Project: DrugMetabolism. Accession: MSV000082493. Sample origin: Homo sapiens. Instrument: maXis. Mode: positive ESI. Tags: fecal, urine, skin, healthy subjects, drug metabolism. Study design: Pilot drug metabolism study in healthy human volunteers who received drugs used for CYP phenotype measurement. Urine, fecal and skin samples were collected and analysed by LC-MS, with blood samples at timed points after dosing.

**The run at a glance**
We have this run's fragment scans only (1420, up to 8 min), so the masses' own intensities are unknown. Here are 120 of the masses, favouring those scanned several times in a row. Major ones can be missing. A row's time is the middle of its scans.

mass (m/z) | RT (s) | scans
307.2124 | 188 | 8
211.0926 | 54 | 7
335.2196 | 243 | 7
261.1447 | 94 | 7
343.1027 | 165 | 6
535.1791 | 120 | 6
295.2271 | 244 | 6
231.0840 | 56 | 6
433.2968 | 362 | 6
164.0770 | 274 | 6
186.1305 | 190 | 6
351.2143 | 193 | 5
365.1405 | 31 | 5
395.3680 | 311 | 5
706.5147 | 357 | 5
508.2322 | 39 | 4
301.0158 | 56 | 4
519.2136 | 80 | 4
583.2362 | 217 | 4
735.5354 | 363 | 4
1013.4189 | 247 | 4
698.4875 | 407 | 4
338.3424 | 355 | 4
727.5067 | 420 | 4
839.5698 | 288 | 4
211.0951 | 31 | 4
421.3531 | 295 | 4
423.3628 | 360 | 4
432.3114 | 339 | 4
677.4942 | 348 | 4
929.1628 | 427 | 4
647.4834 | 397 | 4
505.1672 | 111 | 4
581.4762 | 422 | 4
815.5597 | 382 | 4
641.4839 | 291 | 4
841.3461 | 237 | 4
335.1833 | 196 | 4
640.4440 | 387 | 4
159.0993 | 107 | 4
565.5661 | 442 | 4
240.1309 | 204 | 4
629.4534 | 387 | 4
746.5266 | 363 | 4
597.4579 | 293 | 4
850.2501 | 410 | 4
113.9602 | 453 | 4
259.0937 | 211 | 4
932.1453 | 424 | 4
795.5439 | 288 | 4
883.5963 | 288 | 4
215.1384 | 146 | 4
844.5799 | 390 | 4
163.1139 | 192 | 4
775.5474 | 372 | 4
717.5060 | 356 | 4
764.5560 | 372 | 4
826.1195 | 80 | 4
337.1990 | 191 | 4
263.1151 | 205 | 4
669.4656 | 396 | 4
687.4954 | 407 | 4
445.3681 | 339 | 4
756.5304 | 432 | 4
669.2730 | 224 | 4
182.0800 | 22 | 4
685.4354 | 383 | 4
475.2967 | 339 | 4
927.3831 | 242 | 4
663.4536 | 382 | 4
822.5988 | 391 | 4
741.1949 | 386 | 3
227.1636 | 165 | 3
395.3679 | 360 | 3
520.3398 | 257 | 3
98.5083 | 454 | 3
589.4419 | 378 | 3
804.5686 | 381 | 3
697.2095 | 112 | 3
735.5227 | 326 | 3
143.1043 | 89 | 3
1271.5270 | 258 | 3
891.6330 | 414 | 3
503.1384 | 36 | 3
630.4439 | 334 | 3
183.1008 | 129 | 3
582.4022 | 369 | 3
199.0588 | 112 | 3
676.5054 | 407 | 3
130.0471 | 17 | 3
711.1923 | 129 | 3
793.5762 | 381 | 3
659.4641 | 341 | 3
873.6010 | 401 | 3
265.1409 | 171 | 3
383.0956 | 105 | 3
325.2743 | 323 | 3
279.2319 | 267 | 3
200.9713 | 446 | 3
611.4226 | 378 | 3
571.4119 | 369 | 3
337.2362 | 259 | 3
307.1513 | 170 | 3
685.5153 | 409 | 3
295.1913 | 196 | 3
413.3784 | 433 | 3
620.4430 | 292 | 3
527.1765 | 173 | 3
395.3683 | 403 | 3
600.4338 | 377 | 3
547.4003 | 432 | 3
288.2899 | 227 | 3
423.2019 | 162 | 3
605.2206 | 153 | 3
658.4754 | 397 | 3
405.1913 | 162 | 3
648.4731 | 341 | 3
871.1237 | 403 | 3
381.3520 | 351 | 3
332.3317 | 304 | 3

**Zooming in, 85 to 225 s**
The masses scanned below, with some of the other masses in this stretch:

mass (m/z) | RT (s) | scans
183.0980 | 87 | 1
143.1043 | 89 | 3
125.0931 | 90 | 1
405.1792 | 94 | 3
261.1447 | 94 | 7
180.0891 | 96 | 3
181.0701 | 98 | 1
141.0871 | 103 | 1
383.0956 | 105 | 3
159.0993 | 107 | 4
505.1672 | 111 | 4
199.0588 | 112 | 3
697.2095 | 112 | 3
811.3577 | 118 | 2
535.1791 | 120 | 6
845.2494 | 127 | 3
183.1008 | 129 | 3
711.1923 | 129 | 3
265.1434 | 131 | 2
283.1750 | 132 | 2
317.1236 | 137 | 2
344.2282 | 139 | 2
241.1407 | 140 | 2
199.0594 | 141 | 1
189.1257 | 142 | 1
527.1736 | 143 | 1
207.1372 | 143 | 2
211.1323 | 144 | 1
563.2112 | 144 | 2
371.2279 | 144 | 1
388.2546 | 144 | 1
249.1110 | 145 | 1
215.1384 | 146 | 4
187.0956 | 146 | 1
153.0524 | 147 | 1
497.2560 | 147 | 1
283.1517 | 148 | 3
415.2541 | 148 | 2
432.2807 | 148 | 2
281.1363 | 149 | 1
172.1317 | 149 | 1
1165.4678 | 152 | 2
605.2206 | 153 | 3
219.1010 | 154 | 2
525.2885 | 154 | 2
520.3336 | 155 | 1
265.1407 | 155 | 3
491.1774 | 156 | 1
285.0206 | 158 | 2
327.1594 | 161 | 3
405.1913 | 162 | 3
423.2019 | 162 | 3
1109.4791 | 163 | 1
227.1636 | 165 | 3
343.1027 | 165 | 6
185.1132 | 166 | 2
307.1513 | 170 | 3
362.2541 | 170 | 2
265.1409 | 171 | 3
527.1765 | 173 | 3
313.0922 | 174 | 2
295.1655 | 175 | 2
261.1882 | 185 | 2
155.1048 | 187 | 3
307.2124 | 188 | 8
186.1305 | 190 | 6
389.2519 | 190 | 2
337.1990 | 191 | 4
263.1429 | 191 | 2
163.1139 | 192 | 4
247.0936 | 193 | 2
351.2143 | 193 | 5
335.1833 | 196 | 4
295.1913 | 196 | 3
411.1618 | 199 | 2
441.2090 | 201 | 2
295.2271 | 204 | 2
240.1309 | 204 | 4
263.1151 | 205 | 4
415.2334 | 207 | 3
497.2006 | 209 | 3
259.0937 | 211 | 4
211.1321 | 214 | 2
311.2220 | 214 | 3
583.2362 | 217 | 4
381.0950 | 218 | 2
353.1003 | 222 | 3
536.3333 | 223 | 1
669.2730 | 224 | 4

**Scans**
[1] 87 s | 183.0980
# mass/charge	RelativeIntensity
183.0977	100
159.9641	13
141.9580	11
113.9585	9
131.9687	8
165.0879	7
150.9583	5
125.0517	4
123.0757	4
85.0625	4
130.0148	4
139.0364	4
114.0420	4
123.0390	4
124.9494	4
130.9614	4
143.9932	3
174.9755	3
Likely inorganic or metal-containing ion. A better scan would help confirm this.

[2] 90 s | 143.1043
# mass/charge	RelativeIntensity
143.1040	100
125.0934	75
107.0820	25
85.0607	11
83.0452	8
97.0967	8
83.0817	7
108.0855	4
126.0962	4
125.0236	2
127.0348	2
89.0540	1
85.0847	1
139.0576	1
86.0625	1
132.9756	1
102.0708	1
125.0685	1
Best ion formula, uncertain: C6H16NaO2+. This ion alone may not settle the call.
Peaks: m/z 83.0452 C3H8NaO+ loss of C3H8O | m/z 125.0934 C6H14NaO+ loss of H2O | m/z 143.1040 precursor

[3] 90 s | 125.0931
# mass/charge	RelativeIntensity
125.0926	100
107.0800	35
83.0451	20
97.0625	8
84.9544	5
Best ion formula, uncertain: C6H14NaO+. A better scan would help confirm this.

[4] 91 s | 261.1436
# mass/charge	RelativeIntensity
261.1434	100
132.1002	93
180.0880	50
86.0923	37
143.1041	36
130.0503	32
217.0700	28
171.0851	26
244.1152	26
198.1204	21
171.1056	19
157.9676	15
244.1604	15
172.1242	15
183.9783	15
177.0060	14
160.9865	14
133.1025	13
Composition C11H21N2O5+; not identified further. A better scan would help confirm this.

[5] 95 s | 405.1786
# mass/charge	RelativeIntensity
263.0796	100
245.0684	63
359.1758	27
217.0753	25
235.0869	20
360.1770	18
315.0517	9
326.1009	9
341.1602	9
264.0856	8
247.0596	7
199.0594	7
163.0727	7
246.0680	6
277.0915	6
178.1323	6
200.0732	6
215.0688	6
Best ion formula, uncertain: C24H25N2O4+. A better scan would help confirm this.
Peaks: m/z 215.0688 C13H11O3+ | m/z 217.0753 C15H9N2+ | m/z 235.0869 C15H11N2O+ | m/z 245.0684 C16H9N2O+ | m/z 263.0796 C16H11N2O2+ | m/z 359.1758 C23H23N2O2+ loss of CH2O2

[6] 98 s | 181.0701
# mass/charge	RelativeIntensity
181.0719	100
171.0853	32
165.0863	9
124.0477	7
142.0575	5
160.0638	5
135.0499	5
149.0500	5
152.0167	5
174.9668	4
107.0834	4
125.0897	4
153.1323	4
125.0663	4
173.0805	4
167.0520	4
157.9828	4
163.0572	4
Best ion formula, uncertain: C7H9N4O2+. A better scan would help confirm this.

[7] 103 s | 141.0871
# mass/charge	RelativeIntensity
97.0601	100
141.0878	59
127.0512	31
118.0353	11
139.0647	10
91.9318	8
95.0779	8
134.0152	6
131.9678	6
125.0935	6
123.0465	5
Best ion formula, uncertain: C6H14NaO2+. A better scan would help confirm this. Some main peaks are unassigned, so the spectrum may be mixed.

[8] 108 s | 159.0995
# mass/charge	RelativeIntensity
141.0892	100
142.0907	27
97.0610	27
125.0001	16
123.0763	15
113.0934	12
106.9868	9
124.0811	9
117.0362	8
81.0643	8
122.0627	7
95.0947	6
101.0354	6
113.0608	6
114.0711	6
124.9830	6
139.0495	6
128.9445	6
Best ion formula, uncertain: C6H16NaO3+. This ion alone may not settle the call.
Peaks: m/z 97.0610 C4H10NaO+ loss of C2H6O2 | m/z 141.0892 C6H14NaO2+ loss of H2O

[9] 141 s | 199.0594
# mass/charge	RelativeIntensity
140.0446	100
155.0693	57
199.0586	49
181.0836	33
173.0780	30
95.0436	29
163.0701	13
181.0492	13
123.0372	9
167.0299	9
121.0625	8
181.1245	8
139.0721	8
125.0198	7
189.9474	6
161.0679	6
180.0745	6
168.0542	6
Tentatively Syringic acid, COc1cc(C(=O)O)cc(OC)c1O or a related isomer (C9H10O5, [M+H]+).
Candidates for C9H10O5 [M+H]+, with the chance of each: Syringic acid, COc1cc(C(=O)O)cc(OC)c1O: 32% | 3-Hydroxy-4,5-dimethoxybenzoic acid, COc1cc(C(=O)O)cc(O)c1OC: 20% | something else: 48%
Peaks: m/z 155.0693 C8H11O3+ loss of CO2 | m/z 181.0492 C9H9O4+ loss of H2O | m/z 199.0586 precursor

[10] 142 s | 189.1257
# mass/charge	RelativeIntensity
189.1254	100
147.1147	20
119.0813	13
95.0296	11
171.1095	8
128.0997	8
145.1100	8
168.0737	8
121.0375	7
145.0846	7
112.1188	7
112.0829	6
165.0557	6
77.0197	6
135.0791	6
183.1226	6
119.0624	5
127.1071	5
Best ion formula, uncertain: C13H17O+. This ion alone may not settle the call.

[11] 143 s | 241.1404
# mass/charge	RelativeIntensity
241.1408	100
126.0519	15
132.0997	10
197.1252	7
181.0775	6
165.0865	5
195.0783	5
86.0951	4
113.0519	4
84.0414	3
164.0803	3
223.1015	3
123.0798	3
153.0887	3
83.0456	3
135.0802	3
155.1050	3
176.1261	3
Fragments with one fitting formula: 86.0951 C5H12N+.

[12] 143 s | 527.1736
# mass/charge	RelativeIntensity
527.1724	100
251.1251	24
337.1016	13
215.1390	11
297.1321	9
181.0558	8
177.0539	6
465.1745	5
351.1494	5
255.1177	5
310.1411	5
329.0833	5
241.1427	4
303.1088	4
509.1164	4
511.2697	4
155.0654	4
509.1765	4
Best ion formula, uncertain: C24H31O13+. A better scan would help confirm this.

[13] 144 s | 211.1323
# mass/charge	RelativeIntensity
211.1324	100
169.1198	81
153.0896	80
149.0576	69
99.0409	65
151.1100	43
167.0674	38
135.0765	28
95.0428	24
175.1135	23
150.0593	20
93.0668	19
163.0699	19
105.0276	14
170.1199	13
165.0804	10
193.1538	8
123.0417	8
Best ion formula, uncertain: C12H19O3+.

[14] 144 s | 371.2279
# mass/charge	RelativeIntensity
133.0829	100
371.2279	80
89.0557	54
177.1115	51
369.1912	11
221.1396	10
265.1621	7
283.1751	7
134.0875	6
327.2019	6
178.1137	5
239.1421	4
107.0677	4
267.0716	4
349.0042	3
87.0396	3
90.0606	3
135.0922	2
Composition C16H35O9+; not identified further. A better scan would help confirm this. Some main peaks are unassigned, so the spectrum may be mixed.

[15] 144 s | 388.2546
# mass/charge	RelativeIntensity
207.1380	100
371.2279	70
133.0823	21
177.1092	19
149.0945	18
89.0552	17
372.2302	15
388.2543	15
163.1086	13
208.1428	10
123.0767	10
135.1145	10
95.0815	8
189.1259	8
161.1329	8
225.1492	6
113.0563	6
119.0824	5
Likely Octaethylene glycol, OCCOCCOCCOCCOCCOCCOCCOCCO (C16H34O9, [M+NH4]+).
Candidates for C16H34O9 [M+NH4]+, with the chance of each: Octaethylene glycol, OCCOCCOCCOCCOCCOCCOCCOCCO: 82% | something else: 18%
Peaks: m/z 135.1145 C10H15+ | m/z 149.0945 C10H13O+ | m/z 161.1329 C12H17+ | m/z 189.1259 C13H17O+ | m/z 207.1380 C13H19O2+ | m/z 225.1492 C13H21O3+ | m/z 371.2279 C16H35O9+ loss of NH3 | m/z 388.2543 precursor

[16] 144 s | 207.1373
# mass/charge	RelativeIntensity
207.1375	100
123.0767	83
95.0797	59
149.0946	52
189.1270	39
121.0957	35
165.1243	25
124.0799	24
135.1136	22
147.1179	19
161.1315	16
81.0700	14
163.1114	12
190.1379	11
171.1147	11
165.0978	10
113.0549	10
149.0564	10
Composition C13H19O2+; not identified further.

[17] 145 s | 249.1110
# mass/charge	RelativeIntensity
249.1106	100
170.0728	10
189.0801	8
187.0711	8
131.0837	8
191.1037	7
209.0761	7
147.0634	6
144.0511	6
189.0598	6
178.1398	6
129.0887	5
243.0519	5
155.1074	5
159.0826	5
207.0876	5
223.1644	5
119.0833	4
Best ion formula, uncertain: C14H17O4+. A better scan would help confirm this.

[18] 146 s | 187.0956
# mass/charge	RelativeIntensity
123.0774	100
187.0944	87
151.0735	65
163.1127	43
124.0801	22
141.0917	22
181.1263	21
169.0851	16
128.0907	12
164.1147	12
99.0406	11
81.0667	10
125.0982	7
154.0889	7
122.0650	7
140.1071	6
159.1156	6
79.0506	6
Best ion formula, uncertain: C9H15O4+. Some main peaks are unassigned, so the spectrum may be mixed.

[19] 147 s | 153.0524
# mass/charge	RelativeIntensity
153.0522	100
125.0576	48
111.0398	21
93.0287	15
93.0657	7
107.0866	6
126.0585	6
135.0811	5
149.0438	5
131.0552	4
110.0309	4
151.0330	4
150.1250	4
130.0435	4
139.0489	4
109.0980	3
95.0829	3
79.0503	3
Best ion formula, uncertain: C6H10NaO3+. A better scan would help confirm this.
Peaks: m/z 111.0398 C4H8NaO2+ loss of C2H2O | m/z 125.0576 C5H10NaO2+ loss of CO | m/z 153.0522 precursor

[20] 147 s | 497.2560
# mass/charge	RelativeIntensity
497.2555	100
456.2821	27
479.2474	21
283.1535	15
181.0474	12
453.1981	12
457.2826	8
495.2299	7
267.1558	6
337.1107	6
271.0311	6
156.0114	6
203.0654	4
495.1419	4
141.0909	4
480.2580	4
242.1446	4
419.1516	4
Precursor loses H2O to 479.2474.

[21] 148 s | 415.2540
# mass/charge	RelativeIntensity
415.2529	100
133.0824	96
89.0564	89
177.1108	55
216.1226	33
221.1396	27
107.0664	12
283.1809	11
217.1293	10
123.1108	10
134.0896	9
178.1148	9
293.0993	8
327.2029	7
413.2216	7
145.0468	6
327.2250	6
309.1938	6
Composition C18H39O10+; not identified further. Some main peaks are unassigned, so the spectrum may be mixed.

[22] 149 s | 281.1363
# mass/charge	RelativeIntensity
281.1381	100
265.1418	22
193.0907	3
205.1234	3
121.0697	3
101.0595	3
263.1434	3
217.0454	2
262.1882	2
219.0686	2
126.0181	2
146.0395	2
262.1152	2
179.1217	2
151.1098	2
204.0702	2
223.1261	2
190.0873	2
Best ion formula, uncertain: C15H21O5+. A better scan would help confirm this.

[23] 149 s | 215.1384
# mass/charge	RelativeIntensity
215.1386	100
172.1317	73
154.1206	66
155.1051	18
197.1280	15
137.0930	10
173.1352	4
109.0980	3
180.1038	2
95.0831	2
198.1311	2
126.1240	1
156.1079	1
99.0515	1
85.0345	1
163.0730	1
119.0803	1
Tentatively Dethiobiotin, CC1NC(=O)NC1CCCCCC(=O)O or a related isomer (C10H18N2O3, [M+H]+).
Candidates for C10H18N2O3 [M+H]+, with the chance of each: Dethiobiotin, CC1NC(=O)NC1CCCCCC(=O)O: 39% | 2-[1-[(carbamoylamino)methyl]cyclohexyl]acetic acid, NC(=O)NCC1(CC(=O)O)CCCCC1: 16% | something else: 45%
Peaks: m/z 137.0930 C4H13N2O3+ loss of C6H6 | m/z 154.1206 C9H16NO+ loss of CH3NO2 | m/z 155.1051 C9H15O2+ loss of CH4N2O | m/z 172.1317 C9H18NO2+ loss of HNCO | m/z 197.1280 C10H17N2O2+ loss of H2O | m/z 215.1386 precursor

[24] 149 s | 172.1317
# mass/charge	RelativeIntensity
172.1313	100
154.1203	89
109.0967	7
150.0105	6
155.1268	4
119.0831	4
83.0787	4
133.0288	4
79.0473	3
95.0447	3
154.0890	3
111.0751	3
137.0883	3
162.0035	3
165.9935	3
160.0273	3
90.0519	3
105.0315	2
C9H18NO2+; most likely C9H17NO2 as [M+H]+. No structure assigned. A better scan would help confirm this.
Candidates for C9H17NO2 [M+H]+, with the chance of each: gabapentin, NCC1(CC(=O)O)CCCCC1: 35% | something else: 65%
Peaks: m/z 154.1203 C9H16NO+ loss of H2O | m/z 172.1313 precursor

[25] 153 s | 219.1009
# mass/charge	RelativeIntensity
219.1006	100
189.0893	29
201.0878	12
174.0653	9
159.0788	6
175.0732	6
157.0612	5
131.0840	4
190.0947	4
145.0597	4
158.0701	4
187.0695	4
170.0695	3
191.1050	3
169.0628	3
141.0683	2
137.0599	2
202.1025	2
Composition C13H15O3+; not identified further.
Peaks: m/z 131.0840 C10H11+ loss of C3H4O3 | m/z 137.0599 C8H9O2+ loss of C5H6O | m/z 141.0683 C11H9+ loss of C2H6O3 | m/z 159.0788 C11H11O+ loss of C2H4O2 | m/z 169.0628 C12H9O+ | m/z 175.0732 C11H11O2+ loss of C2H4O | m/z 189.0893 C12H13O2+ loss of CH2O | m/z 191.1050 C12H15O2+ loss of CO | m/z 219.1006 precursor

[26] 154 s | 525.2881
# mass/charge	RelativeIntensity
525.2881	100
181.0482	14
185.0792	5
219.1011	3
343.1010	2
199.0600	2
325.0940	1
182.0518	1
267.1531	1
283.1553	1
Likely undecaethylene glycol, OCCOCCOCCOCCOCCOCCOCCOCCOCCOCCOCCO (C22H46O12, [M+Na]+). This ion alone may not settle the call.
Peaks: m/z 199.0600 C9H11O5+ | m/z 219.1011 C13H15O3+ | m/z 525.2881 precursor

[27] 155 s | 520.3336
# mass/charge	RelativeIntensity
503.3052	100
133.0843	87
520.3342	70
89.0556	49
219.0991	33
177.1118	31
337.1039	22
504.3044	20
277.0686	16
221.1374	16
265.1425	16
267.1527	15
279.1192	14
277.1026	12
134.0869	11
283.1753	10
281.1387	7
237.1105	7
Elutes with scan 26, and together they fit one molecule, C22H46O12, as [M+Na]+ there and [M+NH4]+ here. The ion is then C22H50NO12+.
Peaks: m/z 133.0843 C6H13O3+ | m/z 177.1118 C8H17O4+ | m/z 219.0991 C13H15O3+ | m/z 221.1374 C10H21O5+ | m/z 237.1105 C13H17O4+ | m/z 265.1425 C15H21O4+ | m/z 279.1192 C15H19O5+ | m/z 281.1387 C15H21O5+ | m/z 283.1753 C12H27O7+ | m/z 503.3052 C22H47O12+ loss of NH3 | m/z 504.3044 C21H46NO12+ loss of CH4 | m/z 520.3342 precursor

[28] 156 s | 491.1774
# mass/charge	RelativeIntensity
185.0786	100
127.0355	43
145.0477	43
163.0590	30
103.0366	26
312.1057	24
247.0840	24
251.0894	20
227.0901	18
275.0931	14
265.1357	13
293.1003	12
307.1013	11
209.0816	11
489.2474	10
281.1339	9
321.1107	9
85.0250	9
C21H31O13+; most likely C21H30O13 as [M+H]+. No structure assigned.
Candidates for C21H30O13 [M+H]+, with the chance of each: COc1cc(OC2OC(COC(=O)CC(C)(O)CC(=O)O)C(O)C(O)C2O)cc(OC)c1OC (in silico): 15% | something else: 85%
Peaks: m/z 145.0477 C6H9O4+ | m/z 163.0590 C6H11O5+ | m/z 185.0786 C9H13O4+ | m/z 209.0816 C11H13O4+ | m/z 227.0901 C11H15O5+ | m/z 251.0894 C13H15O5+ | m/z 275.0931 C8H19O10+ | m/z 293.1003 C15H17O6+ | m/z 307.1013 C12H19O9+

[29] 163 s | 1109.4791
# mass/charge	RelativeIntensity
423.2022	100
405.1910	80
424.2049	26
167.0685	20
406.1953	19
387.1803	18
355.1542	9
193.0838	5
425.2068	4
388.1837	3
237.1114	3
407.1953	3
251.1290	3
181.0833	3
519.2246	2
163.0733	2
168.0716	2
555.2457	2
Composition C54H77O24+; not identified further. Class: Lignan glycosides.
Peaks: m/z 167.0685 C9H11O3+ | m/z 193.0838 C11H13O3+ | m/z 355.1542 C21H23O5+ | m/z 423.2022 C22H31O8+

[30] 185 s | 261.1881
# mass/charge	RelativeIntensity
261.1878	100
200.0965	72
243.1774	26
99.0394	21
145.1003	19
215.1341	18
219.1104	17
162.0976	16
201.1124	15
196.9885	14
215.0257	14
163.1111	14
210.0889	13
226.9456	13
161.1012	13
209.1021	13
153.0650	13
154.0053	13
Precursor loses H2O to 243.1774.

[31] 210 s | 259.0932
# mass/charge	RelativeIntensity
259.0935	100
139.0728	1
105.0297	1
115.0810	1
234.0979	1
C13H16NaO4+; most likely C13H16O4 as [M+Na]+. No structure assigned. Class: Benzene and substituted derivatives. This ion alone may not settle the call.
Peaks: m/z 105.0297 C5H6NaO+ | m/z 139.0728 C6H12NaO2+ | m/z 259.0935 precursor

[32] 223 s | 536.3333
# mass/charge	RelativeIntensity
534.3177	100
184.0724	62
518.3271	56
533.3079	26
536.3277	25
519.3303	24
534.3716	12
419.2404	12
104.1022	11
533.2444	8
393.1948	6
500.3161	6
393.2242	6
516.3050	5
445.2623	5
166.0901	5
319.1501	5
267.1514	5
Best ion formula, uncertain: C26H51NO8P+.
Peaks: m/z 184.0724 C5H15NO4P+ | m/z 319.1501 C11H28O8P+ | m/z 518.3271 C26H49NO7P+ loss of H2O | m/z 536.3277 precursor

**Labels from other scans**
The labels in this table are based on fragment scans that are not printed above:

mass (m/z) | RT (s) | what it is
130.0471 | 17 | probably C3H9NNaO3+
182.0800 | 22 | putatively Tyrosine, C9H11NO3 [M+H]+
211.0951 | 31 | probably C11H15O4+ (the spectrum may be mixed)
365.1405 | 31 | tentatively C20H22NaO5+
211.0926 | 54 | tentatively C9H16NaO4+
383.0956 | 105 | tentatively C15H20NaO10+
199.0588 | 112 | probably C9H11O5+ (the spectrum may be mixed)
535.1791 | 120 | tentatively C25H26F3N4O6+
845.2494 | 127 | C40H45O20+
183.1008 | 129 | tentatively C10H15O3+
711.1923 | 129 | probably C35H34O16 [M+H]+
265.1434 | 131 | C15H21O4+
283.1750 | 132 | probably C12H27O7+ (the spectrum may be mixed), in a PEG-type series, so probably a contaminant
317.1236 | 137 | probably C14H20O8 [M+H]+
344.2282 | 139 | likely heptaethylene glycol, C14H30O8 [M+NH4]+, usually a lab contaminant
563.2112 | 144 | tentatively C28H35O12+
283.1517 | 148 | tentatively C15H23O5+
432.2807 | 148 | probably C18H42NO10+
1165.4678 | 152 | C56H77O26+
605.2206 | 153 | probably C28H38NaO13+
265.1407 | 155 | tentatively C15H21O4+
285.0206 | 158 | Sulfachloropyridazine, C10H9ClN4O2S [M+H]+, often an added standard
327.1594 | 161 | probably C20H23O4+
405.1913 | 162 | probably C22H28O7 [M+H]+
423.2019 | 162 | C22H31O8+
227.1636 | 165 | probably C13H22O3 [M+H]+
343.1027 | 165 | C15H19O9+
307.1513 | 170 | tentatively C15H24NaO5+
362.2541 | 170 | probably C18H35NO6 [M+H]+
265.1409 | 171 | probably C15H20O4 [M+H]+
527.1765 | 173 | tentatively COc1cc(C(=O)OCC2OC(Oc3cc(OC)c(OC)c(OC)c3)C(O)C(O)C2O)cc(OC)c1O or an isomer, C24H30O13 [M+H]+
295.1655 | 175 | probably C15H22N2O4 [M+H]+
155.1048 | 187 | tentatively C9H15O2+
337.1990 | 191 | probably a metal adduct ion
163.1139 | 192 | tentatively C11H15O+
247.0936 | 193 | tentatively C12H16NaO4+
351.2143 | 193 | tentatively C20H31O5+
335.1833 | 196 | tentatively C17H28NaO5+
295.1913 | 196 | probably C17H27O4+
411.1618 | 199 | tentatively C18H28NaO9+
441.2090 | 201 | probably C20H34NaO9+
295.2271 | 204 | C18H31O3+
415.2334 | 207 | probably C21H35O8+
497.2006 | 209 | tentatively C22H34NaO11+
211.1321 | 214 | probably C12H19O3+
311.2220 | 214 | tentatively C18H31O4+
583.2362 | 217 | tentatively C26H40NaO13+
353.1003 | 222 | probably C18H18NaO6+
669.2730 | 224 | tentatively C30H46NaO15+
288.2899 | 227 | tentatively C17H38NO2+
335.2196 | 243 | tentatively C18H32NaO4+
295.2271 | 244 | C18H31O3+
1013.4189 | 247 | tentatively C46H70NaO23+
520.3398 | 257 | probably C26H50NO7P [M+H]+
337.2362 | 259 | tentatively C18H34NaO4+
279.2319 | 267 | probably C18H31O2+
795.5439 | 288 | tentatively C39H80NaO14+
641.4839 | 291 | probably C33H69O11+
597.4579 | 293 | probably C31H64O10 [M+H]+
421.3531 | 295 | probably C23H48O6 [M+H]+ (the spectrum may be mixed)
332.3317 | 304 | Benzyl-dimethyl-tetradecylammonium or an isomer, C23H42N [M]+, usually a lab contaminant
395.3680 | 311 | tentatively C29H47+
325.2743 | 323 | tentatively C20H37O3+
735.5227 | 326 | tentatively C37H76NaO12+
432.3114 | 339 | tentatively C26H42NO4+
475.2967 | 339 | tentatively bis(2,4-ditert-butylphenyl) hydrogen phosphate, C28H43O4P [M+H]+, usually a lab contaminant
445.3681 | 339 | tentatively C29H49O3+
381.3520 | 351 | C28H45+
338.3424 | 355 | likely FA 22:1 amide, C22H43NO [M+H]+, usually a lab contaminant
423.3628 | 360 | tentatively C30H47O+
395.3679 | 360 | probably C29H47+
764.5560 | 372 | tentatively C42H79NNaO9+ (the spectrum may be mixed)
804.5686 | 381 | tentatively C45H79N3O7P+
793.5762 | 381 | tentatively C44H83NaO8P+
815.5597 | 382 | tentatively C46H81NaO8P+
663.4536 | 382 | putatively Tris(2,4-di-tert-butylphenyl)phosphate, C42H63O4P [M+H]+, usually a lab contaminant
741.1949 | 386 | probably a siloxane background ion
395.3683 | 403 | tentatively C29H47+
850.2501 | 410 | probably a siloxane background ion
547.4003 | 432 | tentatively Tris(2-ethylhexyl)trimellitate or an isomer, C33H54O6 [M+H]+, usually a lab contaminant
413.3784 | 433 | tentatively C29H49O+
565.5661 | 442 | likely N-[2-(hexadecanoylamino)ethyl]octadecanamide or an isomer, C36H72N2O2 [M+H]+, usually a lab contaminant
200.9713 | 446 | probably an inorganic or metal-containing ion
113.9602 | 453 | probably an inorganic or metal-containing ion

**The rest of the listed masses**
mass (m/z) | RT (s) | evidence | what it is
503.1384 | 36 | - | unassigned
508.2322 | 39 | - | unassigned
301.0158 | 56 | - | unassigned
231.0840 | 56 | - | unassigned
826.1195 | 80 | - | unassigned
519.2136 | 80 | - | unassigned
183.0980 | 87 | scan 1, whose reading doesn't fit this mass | unassigned
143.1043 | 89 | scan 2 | tentatively C6H16NaO2+
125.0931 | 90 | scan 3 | tentatively C6H14NaO+
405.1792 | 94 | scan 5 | tentatively C24H25N2O4+
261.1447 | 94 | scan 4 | probably C11H21N2O5+
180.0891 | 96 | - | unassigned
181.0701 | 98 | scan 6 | tentatively C7H9N4O2+
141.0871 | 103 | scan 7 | tentatively C6H14NaO2+ (the spectrum may be mixed)
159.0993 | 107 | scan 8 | tentatively C6H16NaO3+
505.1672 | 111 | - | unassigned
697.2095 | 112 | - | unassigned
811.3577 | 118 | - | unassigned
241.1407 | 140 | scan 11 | unassigned
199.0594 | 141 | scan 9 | tentatively Syringic acid or an isomer, C9H10O5 [M+H]+
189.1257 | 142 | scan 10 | tentatively C13H17O+
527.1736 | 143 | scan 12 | tentatively C24H31O13+
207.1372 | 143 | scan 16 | probably C13H19O2+
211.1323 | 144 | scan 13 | tentatively C12H19O3+
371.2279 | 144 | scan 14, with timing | probably [M+H]+ of the molecule that gives 388.2546 (likely Octaethylene glycol), usually a lab contaminant
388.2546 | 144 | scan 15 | likely Octaethylene glycol, C16H34O9 [M+NH4]+, usually a lab contaminant
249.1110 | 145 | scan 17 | tentatively C14H17O4+
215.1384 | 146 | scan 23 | tentatively Dethiobiotin or an isomer, C10H18N2O3 [M+H]+
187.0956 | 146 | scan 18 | tentatively C9H15O4+ (the spectrum may be mixed)
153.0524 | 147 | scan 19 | tentatively C6H10NaO3+
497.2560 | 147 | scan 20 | unassigned
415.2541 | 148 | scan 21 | probably C18H39O10+ (the spectrum may be mixed), in a PEG-type series, so probably a contaminant
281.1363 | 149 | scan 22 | tentatively C15H21O5+
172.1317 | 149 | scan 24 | probably C9H17NO2 [M+H]+
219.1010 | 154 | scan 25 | C13H15O3+
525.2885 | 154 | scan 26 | likely undecaethylene glycol, C22H46O12 [M+Na]+, usually a lab contaminant
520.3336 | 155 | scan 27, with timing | probably [M+NH4]+ of the molecule that gives 525.2885 (likely undecaethylene glycol), usually a lab contaminant
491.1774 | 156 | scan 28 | probably C21H30O13 [M+H]+
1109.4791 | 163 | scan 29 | C54H77O24+
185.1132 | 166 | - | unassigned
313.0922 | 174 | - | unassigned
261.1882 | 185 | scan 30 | unassigned
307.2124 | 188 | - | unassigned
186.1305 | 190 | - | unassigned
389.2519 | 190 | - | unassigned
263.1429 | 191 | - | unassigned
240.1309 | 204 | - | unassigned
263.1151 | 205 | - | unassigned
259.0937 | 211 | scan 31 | probably C13H16O4 [M+Na]+
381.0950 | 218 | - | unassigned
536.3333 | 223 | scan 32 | tentatively C26H51NO8P+
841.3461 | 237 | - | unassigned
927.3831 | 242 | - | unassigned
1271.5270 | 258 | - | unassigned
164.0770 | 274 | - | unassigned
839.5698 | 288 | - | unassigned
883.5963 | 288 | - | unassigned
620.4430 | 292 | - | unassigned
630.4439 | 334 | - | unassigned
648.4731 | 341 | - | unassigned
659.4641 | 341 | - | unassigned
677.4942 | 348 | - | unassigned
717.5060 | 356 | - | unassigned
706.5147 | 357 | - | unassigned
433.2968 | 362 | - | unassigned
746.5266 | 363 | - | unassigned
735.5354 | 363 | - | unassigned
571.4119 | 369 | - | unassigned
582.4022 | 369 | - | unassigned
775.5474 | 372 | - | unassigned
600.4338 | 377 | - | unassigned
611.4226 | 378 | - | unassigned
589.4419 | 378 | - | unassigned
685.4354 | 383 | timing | probably [M+Na]+ of the molecule that gives 663.4536 (putatively Tris(2,4-di-tert-butylphenyl)phosphate), usually a lab contaminant
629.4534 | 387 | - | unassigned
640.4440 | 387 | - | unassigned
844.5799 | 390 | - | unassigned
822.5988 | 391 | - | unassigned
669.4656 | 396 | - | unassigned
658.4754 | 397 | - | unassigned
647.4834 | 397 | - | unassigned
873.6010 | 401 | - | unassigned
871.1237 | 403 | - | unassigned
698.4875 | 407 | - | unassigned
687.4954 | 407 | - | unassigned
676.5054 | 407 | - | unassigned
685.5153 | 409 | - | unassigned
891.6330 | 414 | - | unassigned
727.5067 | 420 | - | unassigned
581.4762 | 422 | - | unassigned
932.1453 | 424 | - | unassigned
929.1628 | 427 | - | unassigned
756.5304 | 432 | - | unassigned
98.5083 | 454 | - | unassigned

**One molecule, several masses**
- At 144 s, 2 masses probably come from one molecule, likely Octaethylene glycol (C16H34O9), usually a lab contaminant: 388.2546 [M+NH4]+ and 371.2279 [M+H]+.
- At 154 s, 2 masses probably come from one molecule, likely undecaethylene glycol (C22H46O12), usually a lab contaminant: 525.2885 [M+Na]+ and 520.3336 [M+NH4]+.
- At 382 s, 2 masses probably come from one molecule, putatively Tris(2,4-di-tert-butylphenyl)phosphate (C42H63O4P), usually a lab contaminant: 663.4536 [M+H]+ and 685.4354 [M+Na]+.